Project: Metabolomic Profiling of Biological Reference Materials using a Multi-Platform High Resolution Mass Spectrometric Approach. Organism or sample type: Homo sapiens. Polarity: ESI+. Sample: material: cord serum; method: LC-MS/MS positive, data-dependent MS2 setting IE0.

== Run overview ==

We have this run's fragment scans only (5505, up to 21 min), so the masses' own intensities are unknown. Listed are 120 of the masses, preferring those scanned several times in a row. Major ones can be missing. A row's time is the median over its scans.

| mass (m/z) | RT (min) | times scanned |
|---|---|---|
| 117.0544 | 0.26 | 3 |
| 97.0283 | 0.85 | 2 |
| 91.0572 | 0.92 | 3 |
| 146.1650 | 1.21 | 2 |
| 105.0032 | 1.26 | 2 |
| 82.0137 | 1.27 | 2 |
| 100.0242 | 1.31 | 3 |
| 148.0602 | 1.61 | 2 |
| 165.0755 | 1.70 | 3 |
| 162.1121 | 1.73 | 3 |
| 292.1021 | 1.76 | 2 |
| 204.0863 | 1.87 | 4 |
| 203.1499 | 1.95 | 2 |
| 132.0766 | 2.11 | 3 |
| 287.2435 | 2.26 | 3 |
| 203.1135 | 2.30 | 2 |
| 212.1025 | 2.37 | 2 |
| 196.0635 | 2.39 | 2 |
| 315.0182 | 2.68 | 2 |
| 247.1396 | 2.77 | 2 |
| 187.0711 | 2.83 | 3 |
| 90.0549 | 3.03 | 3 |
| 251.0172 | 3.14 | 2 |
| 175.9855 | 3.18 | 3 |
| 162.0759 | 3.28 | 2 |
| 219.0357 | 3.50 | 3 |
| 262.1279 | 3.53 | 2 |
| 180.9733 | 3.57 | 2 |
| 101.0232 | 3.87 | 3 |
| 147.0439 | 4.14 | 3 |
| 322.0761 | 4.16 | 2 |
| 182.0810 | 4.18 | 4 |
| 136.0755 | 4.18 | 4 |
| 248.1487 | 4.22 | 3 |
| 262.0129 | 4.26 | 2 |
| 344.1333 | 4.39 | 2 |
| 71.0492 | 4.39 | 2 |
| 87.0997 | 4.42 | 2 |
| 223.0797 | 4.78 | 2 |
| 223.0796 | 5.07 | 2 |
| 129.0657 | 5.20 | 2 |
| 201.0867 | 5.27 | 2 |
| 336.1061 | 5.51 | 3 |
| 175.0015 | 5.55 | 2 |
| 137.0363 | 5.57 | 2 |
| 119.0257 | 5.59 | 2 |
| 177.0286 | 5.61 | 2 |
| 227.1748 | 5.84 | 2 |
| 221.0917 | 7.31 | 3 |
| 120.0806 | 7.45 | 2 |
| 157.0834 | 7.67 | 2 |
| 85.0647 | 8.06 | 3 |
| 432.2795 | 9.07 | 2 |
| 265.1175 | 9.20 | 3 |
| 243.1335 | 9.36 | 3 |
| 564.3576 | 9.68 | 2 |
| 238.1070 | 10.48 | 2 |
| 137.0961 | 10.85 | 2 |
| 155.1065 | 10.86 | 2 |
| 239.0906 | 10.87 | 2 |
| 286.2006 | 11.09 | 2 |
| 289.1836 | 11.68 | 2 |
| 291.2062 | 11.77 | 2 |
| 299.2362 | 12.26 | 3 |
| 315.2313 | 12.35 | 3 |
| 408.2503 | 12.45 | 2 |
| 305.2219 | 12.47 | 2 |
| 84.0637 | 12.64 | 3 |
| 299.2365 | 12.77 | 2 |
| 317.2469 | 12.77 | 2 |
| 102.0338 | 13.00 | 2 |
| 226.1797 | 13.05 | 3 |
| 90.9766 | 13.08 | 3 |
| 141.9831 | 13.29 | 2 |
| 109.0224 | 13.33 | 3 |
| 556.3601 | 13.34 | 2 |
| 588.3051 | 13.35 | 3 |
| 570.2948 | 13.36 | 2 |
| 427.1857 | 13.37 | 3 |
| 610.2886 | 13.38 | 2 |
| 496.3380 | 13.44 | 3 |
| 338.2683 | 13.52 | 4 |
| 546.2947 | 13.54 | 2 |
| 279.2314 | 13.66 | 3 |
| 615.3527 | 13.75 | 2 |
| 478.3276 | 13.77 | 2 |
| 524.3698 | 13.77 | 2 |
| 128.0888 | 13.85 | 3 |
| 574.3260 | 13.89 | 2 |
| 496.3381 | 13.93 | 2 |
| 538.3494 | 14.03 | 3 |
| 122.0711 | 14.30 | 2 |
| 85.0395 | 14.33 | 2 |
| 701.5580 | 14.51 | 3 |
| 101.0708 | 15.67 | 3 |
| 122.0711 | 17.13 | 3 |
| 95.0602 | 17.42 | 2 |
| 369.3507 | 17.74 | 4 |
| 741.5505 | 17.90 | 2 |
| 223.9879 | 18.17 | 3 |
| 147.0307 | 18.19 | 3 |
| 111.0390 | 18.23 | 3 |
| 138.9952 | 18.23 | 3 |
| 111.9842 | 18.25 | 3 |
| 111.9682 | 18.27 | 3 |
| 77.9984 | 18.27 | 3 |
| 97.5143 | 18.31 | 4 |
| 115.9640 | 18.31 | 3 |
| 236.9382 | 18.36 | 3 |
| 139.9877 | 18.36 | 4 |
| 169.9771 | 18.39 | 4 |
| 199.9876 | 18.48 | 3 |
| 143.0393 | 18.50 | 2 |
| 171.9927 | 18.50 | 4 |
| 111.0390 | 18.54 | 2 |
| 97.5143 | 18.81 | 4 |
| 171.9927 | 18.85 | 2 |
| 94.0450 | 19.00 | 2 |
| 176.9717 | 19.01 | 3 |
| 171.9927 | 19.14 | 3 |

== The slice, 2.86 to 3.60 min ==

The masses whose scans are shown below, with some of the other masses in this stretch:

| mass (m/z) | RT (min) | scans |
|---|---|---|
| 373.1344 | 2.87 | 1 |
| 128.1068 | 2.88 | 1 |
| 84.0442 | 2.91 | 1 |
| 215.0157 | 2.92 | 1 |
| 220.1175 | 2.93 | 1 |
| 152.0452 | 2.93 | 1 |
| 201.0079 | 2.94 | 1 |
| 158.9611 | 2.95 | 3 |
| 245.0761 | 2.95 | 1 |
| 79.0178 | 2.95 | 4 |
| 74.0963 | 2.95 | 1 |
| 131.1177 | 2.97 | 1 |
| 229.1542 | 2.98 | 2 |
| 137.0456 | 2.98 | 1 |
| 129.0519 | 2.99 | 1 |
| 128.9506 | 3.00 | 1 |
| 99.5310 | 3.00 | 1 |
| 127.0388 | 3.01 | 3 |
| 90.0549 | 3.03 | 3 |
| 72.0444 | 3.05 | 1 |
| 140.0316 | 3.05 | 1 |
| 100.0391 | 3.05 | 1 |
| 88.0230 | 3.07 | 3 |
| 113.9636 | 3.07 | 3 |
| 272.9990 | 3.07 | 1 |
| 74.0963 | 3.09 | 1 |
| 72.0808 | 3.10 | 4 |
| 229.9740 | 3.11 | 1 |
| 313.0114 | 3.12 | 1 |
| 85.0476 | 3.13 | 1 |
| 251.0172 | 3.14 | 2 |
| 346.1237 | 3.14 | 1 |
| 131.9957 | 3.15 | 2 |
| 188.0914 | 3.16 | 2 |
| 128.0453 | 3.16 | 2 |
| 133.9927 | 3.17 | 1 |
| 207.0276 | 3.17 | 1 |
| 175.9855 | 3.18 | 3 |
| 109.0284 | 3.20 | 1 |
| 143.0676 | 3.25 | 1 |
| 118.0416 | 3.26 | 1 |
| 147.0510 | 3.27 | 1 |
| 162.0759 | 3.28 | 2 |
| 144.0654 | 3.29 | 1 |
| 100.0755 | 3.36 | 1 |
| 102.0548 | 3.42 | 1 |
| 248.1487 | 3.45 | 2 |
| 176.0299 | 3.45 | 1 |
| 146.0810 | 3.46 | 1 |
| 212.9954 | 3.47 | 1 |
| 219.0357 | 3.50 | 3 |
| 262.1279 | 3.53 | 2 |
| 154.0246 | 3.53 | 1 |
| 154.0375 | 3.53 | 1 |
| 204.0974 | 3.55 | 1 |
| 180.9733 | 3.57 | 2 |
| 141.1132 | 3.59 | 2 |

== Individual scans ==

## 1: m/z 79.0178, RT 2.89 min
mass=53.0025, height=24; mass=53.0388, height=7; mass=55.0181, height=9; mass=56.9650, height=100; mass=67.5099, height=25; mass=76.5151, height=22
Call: Ion formula C5H3O+; adduct and structure open. This ion alone may not settle the call. Much of the strong signal is not assigned to this ion.

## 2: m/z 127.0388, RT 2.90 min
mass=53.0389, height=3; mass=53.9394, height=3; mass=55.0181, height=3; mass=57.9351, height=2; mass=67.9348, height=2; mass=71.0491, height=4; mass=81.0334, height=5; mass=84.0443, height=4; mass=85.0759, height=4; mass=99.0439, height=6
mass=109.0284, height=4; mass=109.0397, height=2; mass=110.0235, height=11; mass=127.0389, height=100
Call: Ion formula C6H7O3+; adduct and structure open.

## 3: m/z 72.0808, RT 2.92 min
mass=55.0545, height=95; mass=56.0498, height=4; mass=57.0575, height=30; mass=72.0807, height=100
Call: Ion formula C4H10N+; adduct and structure open.
Annotated peaks:
- 55.0545 = C4H7+ (NH3 lost)
- 56.0498 = C3H6N+ (CH4 lost)
- 72.0807 = C4H10N+ precursor

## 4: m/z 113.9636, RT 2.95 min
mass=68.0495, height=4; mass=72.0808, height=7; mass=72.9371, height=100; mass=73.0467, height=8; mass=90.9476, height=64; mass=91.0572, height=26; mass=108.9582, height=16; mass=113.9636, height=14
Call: Reads as iron adduct ion (FeC2H4NO+).

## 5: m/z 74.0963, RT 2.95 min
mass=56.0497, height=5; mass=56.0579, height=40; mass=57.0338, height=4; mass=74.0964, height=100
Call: Ion formula C4H12N+; adduct and structure open.

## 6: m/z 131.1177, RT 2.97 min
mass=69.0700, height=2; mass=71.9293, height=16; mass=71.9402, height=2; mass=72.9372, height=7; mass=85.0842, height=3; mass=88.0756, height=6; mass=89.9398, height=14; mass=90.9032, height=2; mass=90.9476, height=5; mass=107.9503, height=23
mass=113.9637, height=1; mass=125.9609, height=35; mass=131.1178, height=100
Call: Ion formula C6H15N2O+; adduct and structure open.

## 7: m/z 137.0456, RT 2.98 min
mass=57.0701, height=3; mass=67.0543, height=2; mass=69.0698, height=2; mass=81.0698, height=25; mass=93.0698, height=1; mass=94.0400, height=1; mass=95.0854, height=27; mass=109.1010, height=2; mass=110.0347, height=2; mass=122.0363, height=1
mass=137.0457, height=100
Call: C5H5N4O+; most likely C5H4N4O as [M+H]+. No structure assigned.

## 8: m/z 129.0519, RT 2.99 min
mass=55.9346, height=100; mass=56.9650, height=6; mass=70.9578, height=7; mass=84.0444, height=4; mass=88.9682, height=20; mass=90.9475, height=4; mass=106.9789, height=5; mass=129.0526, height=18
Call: Ion formula probably C4H10NaO3+. This ion alone may not settle the call.

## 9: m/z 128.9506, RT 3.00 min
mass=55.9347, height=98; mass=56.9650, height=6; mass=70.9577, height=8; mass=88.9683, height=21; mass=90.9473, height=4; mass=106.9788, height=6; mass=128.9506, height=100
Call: Reads as inorganic or metal-containing ion.

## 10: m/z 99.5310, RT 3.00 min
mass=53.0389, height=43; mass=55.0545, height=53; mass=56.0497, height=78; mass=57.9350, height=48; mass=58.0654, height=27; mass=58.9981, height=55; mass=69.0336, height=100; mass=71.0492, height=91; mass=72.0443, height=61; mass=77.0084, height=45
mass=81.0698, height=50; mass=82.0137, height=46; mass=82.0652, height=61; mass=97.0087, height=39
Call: No confident match or formula.

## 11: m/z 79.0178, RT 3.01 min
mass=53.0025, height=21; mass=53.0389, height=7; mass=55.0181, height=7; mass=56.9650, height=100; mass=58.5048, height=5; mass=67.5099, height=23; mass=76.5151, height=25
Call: Ion formula C5H3O+; adduct and structure open. This ion alone may not settle the call. Much of the strong signal is not assigned to this ion.

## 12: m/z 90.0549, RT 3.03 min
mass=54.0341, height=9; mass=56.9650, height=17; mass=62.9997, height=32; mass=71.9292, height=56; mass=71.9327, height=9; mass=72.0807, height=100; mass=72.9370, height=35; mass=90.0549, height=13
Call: Ion formula probably C3H8NO2+. Much of the strong signal is not assigned to this ion.

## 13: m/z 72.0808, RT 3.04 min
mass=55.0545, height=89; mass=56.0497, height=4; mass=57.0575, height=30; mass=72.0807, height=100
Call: C4H10N+; most likely C4H9N as [M+H]+. No structure assigned.
Annotated peaks:
- 55.0545 = C4H7+ (NH3 lost)
- 56.0497 = C3H6N+ (CH4 lost)
- 72.0807 = C4H10N+ precursor
Ranked candidates:
- Pyrrolidine, C1CCNC1 as [M+H]+, p=0.38
- 1-amino-2-methylpropan-2-ol, CC(C)(O)CN as [M+H-H2O]+, p=0.05
- not listed, p=0.57

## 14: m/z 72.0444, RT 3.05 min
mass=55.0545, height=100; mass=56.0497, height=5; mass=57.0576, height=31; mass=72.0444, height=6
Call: Ion formula probably C3H6NO+. Possibly formed in the source. Much of the strong signal is not assigned to this ion.

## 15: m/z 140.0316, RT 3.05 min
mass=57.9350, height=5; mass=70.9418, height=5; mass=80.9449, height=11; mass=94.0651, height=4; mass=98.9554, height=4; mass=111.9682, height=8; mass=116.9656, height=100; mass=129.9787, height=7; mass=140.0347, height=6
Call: Ion formula probably C4H7NNaO3+. This ion alone may not settle the call. Much of the strong signal is not assigned to this ion.

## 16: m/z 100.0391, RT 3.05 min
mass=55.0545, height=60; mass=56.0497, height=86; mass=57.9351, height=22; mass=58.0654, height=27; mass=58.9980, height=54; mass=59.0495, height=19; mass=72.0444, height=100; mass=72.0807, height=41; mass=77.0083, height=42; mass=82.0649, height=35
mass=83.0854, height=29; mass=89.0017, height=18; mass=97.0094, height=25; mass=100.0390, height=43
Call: Ion formula C4H6NO2+; adduct and structure open.

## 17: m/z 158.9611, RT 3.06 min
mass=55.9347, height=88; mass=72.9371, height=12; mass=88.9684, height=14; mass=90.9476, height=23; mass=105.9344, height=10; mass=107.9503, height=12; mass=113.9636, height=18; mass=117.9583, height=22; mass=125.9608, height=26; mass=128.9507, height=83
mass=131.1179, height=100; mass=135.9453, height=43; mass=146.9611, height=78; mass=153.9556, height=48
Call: Reads as inorganic or metal-containing ion.

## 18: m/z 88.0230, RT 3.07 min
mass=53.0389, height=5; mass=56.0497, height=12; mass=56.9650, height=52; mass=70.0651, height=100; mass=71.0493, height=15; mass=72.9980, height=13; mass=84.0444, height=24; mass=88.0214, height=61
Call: Fragments with one fitting formula: 56.0497 C3H6N+.

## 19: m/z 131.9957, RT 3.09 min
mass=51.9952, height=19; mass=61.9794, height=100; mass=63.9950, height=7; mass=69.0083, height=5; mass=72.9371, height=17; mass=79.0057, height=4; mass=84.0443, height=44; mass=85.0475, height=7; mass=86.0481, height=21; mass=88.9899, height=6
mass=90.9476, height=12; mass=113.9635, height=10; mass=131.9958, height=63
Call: Ion formula probably C3H3ClN3O+. Possibly formed in the source.

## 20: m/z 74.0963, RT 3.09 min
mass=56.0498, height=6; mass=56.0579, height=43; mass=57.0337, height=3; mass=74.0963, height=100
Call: Ion formula C4H12N+; adduct and structure open.

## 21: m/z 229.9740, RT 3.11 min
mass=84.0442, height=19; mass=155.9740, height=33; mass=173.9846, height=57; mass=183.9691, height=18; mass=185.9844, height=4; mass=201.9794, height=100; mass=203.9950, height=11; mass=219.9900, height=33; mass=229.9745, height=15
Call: Reads as inorganic or metal-containing ion.

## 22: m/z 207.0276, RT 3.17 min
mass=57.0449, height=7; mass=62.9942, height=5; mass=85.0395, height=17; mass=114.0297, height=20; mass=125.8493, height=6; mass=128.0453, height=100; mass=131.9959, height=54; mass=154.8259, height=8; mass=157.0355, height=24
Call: Precursor loses C2H5NO2 to 131.9959. Fragments with one fitting formula: 85.0395 C3H5N2O+, 57.0449 C2H5N2+. Ranked ion formulas (unconfirmed): C4H8N4O4P+ 0.25; C5H8ClN4O3+ 0.12.

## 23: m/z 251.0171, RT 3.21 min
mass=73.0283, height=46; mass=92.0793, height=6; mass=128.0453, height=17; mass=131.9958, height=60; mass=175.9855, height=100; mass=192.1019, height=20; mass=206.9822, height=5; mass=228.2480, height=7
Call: Precursor loses C2H5NO2 to 175.9855. Fragments with one fitting formula: 73.0283 C3H5O2+. Ranked ion formulas (unconfirmed): C5H8N4O6P+ 0.43.

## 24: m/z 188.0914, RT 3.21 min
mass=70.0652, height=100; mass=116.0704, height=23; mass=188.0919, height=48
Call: C8H14NO4+; most likely C8H13NO4 as [M+H]+. No structure assigned. This scan alone may not settle the call.
Annotated peaks:
- 70.0652 = C4H8N+ (C4H6O4 lost)
- 116.0704 = C5H10NO2+ (C3H4O2 lost)
- 188.0919 = C8H14NO4+ precursor

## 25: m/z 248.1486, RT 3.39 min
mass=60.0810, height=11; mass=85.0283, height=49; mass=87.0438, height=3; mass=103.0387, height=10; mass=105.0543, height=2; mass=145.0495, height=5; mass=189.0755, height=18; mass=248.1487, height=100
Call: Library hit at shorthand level: CAR 4:0;O | C11H21NO5 | [M+H]+. Only the carbons, unsaturation and extra oxygens of the chain are known. Class: acylcarnitine.
Annotated peaks:
- 60.0810 = C3H10N+ (C8H12O5 lost)
- 85.0283 = C4H5O2+ (C7H17NO3 lost)
- 103.0387 = C4H7O3+ (C7H15NO2 lost)
- 189.0755 = C8H13O5+ (C3H9N lost)
- 248.1487 = C11H22NO5+ precursor

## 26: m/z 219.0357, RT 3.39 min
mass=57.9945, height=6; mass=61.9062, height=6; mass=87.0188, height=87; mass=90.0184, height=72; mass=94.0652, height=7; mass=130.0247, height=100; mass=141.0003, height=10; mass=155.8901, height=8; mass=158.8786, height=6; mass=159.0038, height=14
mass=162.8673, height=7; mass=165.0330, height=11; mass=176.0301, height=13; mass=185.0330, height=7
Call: C5H7N4O6+; most likely C5H6N4O6 as [M+H]+. No structure assigned. Likely class: Carboxylic acids and derivatives.
Annotated peaks:
- 87.0188 = C2H3N2O2+ (C3H4N2O4 lost)
- 90.0184 = C2H4NO3+ (C3H3N3O3 lost)
- 130.0247 = C3H4N3O3+ (C2H3NO3 lost)
- 159.0038 = C4H3N2O5+ (CH4N2O lost)
- 176.0301 = C4H6N3O5+ (HNCO lost)
Ranked candidates for C5H6N4O6 [M+H]+:
- NC(=O)NC(=O)NC(=O)NC(=O)C(=O)O (in silico), p=0.14
- not listed, p=0.86

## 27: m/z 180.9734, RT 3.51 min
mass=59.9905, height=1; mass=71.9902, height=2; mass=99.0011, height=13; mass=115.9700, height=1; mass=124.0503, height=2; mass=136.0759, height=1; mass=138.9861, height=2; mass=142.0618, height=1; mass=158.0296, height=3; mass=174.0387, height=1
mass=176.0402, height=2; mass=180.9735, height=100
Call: C3H5N2O3S2+; most likely C3H4N2O3S2 as [M+H]+. No structure assigned.
Annotated peaks:
- 59.9905 = CH2NS+ (C2H3NO3S lost)
- 71.9902 = C2H2NS+ (CH3NO3S lost)
- 99.0011 = C3H3N2S+ (H2O3S lost)
- 180.9735 = C3H5N2O3S2+ precursor
Ranked candidates for C3H4N2O3S2 [M+H]+:
- 2-amino-1,3-thiazole-4-sulfonic acid, Nc1nc(S(=O)(=O)O)cs1, p=0.31
- 2-amino-1,3-thiazole-5-sulfonic acid, Nc1ncc(S(=O)(=O)O)s1, p=0.04
- not listed, p=0.65

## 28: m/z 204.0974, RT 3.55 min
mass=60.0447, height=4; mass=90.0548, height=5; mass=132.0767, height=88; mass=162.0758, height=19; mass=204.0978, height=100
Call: C7H14N3O4+; most likely C7H13N3O4 as [M+H]+. No structure assigned. Likely class: Carboxylic acids and derivatives.
Annotated peaks:
- 60.0447 = C2H6NO+ (C5H8N2O3 lost)
- 90.0548 = C3H8NO2+ (C4H6N2O2 lost)
- 132.0767 = C4H10N3O2+ (C3H4O2 lost)
- 162.0758 = C6H12NO4+ (CH2N2 lost)
- 204.0978 = C7H14N3O4+ precursor
Ranked candidates for C7H13N3O4 [M+H]+:
- 2-[2-[carbamimidoyl(methyl)amino]acetyl]oxypropanoic acid, CC(OC(=O)CN(C)C(=N)N)C(=O)O, p=0.45
- [2-[carbamimidoyl(methyl)amino]acetyl] 2-hydroxypropanoate, CC(O)C(=O)OC(=O)CN(C)C(=N)N, p=0.04
- not listed, p=0.51

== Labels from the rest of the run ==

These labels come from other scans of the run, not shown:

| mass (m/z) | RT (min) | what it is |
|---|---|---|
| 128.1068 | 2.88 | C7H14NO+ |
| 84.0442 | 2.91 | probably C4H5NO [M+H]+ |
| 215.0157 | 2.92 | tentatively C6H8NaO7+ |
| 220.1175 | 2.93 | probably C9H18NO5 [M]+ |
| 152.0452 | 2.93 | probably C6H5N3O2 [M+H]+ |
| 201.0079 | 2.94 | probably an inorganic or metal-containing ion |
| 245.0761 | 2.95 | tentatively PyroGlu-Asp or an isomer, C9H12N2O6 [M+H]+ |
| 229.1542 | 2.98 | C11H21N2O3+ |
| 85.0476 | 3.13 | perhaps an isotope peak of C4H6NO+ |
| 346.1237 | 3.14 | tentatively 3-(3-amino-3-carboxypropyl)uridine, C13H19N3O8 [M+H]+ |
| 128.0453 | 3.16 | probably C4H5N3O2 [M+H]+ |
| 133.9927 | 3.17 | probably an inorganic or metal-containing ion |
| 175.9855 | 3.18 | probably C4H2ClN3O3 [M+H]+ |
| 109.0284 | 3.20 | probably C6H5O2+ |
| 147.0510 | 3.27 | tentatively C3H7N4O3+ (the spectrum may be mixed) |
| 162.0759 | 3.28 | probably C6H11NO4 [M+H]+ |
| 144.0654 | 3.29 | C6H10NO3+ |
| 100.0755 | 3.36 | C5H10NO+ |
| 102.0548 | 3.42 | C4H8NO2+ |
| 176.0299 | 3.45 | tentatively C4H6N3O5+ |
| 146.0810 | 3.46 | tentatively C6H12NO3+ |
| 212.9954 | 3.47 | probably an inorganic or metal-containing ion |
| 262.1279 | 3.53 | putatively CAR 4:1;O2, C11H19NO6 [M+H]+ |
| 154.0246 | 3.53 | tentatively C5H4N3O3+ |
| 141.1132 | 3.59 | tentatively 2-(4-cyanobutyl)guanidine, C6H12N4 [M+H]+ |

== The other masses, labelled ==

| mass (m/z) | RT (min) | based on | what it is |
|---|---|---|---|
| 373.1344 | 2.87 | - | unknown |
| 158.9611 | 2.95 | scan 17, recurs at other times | probably an inorganic or metal-containing ion (perhaps background, or a peak's tail) |
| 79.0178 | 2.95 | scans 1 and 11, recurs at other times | probably C5H3O+ (the spectrum may be mixed) (perhaps background, or a peak's tail) |
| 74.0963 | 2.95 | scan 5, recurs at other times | probably C4H12N+ (perhaps background, or a peak's tail) |
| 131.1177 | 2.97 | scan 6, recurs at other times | probably C6H15N2O+ (perhaps background, or a peak's tail) |
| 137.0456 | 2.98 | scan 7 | probably C5H4N4O [M+H]+ |
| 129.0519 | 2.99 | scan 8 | tentatively C4H10NaO3+ |
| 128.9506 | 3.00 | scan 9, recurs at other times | probably an inorganic or metal-containing ion (perhaps background, or a peak's tail) |
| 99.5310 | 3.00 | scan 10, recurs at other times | unknown (perhaps background, or a peak's tail) |
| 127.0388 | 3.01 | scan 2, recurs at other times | probably C6H7O3+ (perhaps background, or a peak's tail) |
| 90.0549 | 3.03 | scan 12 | tentatively C3H8NO2+ (the spectrum may be mixed) |
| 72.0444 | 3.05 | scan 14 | tentatively C3H6NO+ (the spectrum may be mixed) |
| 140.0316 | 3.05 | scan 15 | tentatively C4H7NNaO3+ (the spectrum may be mixed) |
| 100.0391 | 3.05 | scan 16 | probably C4H6NO2+ |
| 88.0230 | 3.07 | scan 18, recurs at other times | unknown (perhaps background, or a peak's tail) |
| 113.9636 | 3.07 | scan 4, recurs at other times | probably an iron adduct ion (perhaps background, or a peak's tail) |
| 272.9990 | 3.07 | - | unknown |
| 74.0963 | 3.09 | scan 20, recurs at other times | probably C4H12N+ (perhaps background, or a peak's tail) |
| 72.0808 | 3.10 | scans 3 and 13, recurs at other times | probably C4H9N [M+H]+ (perhaps background, or a peak's tail) |
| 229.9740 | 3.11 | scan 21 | probably an inorganic or metal-containing ion |
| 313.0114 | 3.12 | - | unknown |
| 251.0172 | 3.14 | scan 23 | unknown |
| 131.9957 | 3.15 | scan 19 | tentatively C3H3ClN3O+ |
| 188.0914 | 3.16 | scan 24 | probably C8H13NO4 [M+H]+ |
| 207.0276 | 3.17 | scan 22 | unknown |
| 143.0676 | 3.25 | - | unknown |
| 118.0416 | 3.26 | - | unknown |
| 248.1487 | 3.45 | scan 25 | putatively CAR 4:0;O, C11H21NO5 [M+H]+ |
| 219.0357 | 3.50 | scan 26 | probably C5H6N4O6 [M+H]+ |
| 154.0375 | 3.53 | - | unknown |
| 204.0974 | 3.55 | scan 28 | probably C7H13N3O4 [M+H]+ |
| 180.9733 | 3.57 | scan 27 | probably C3H4N2O3S2 [M+H]+ |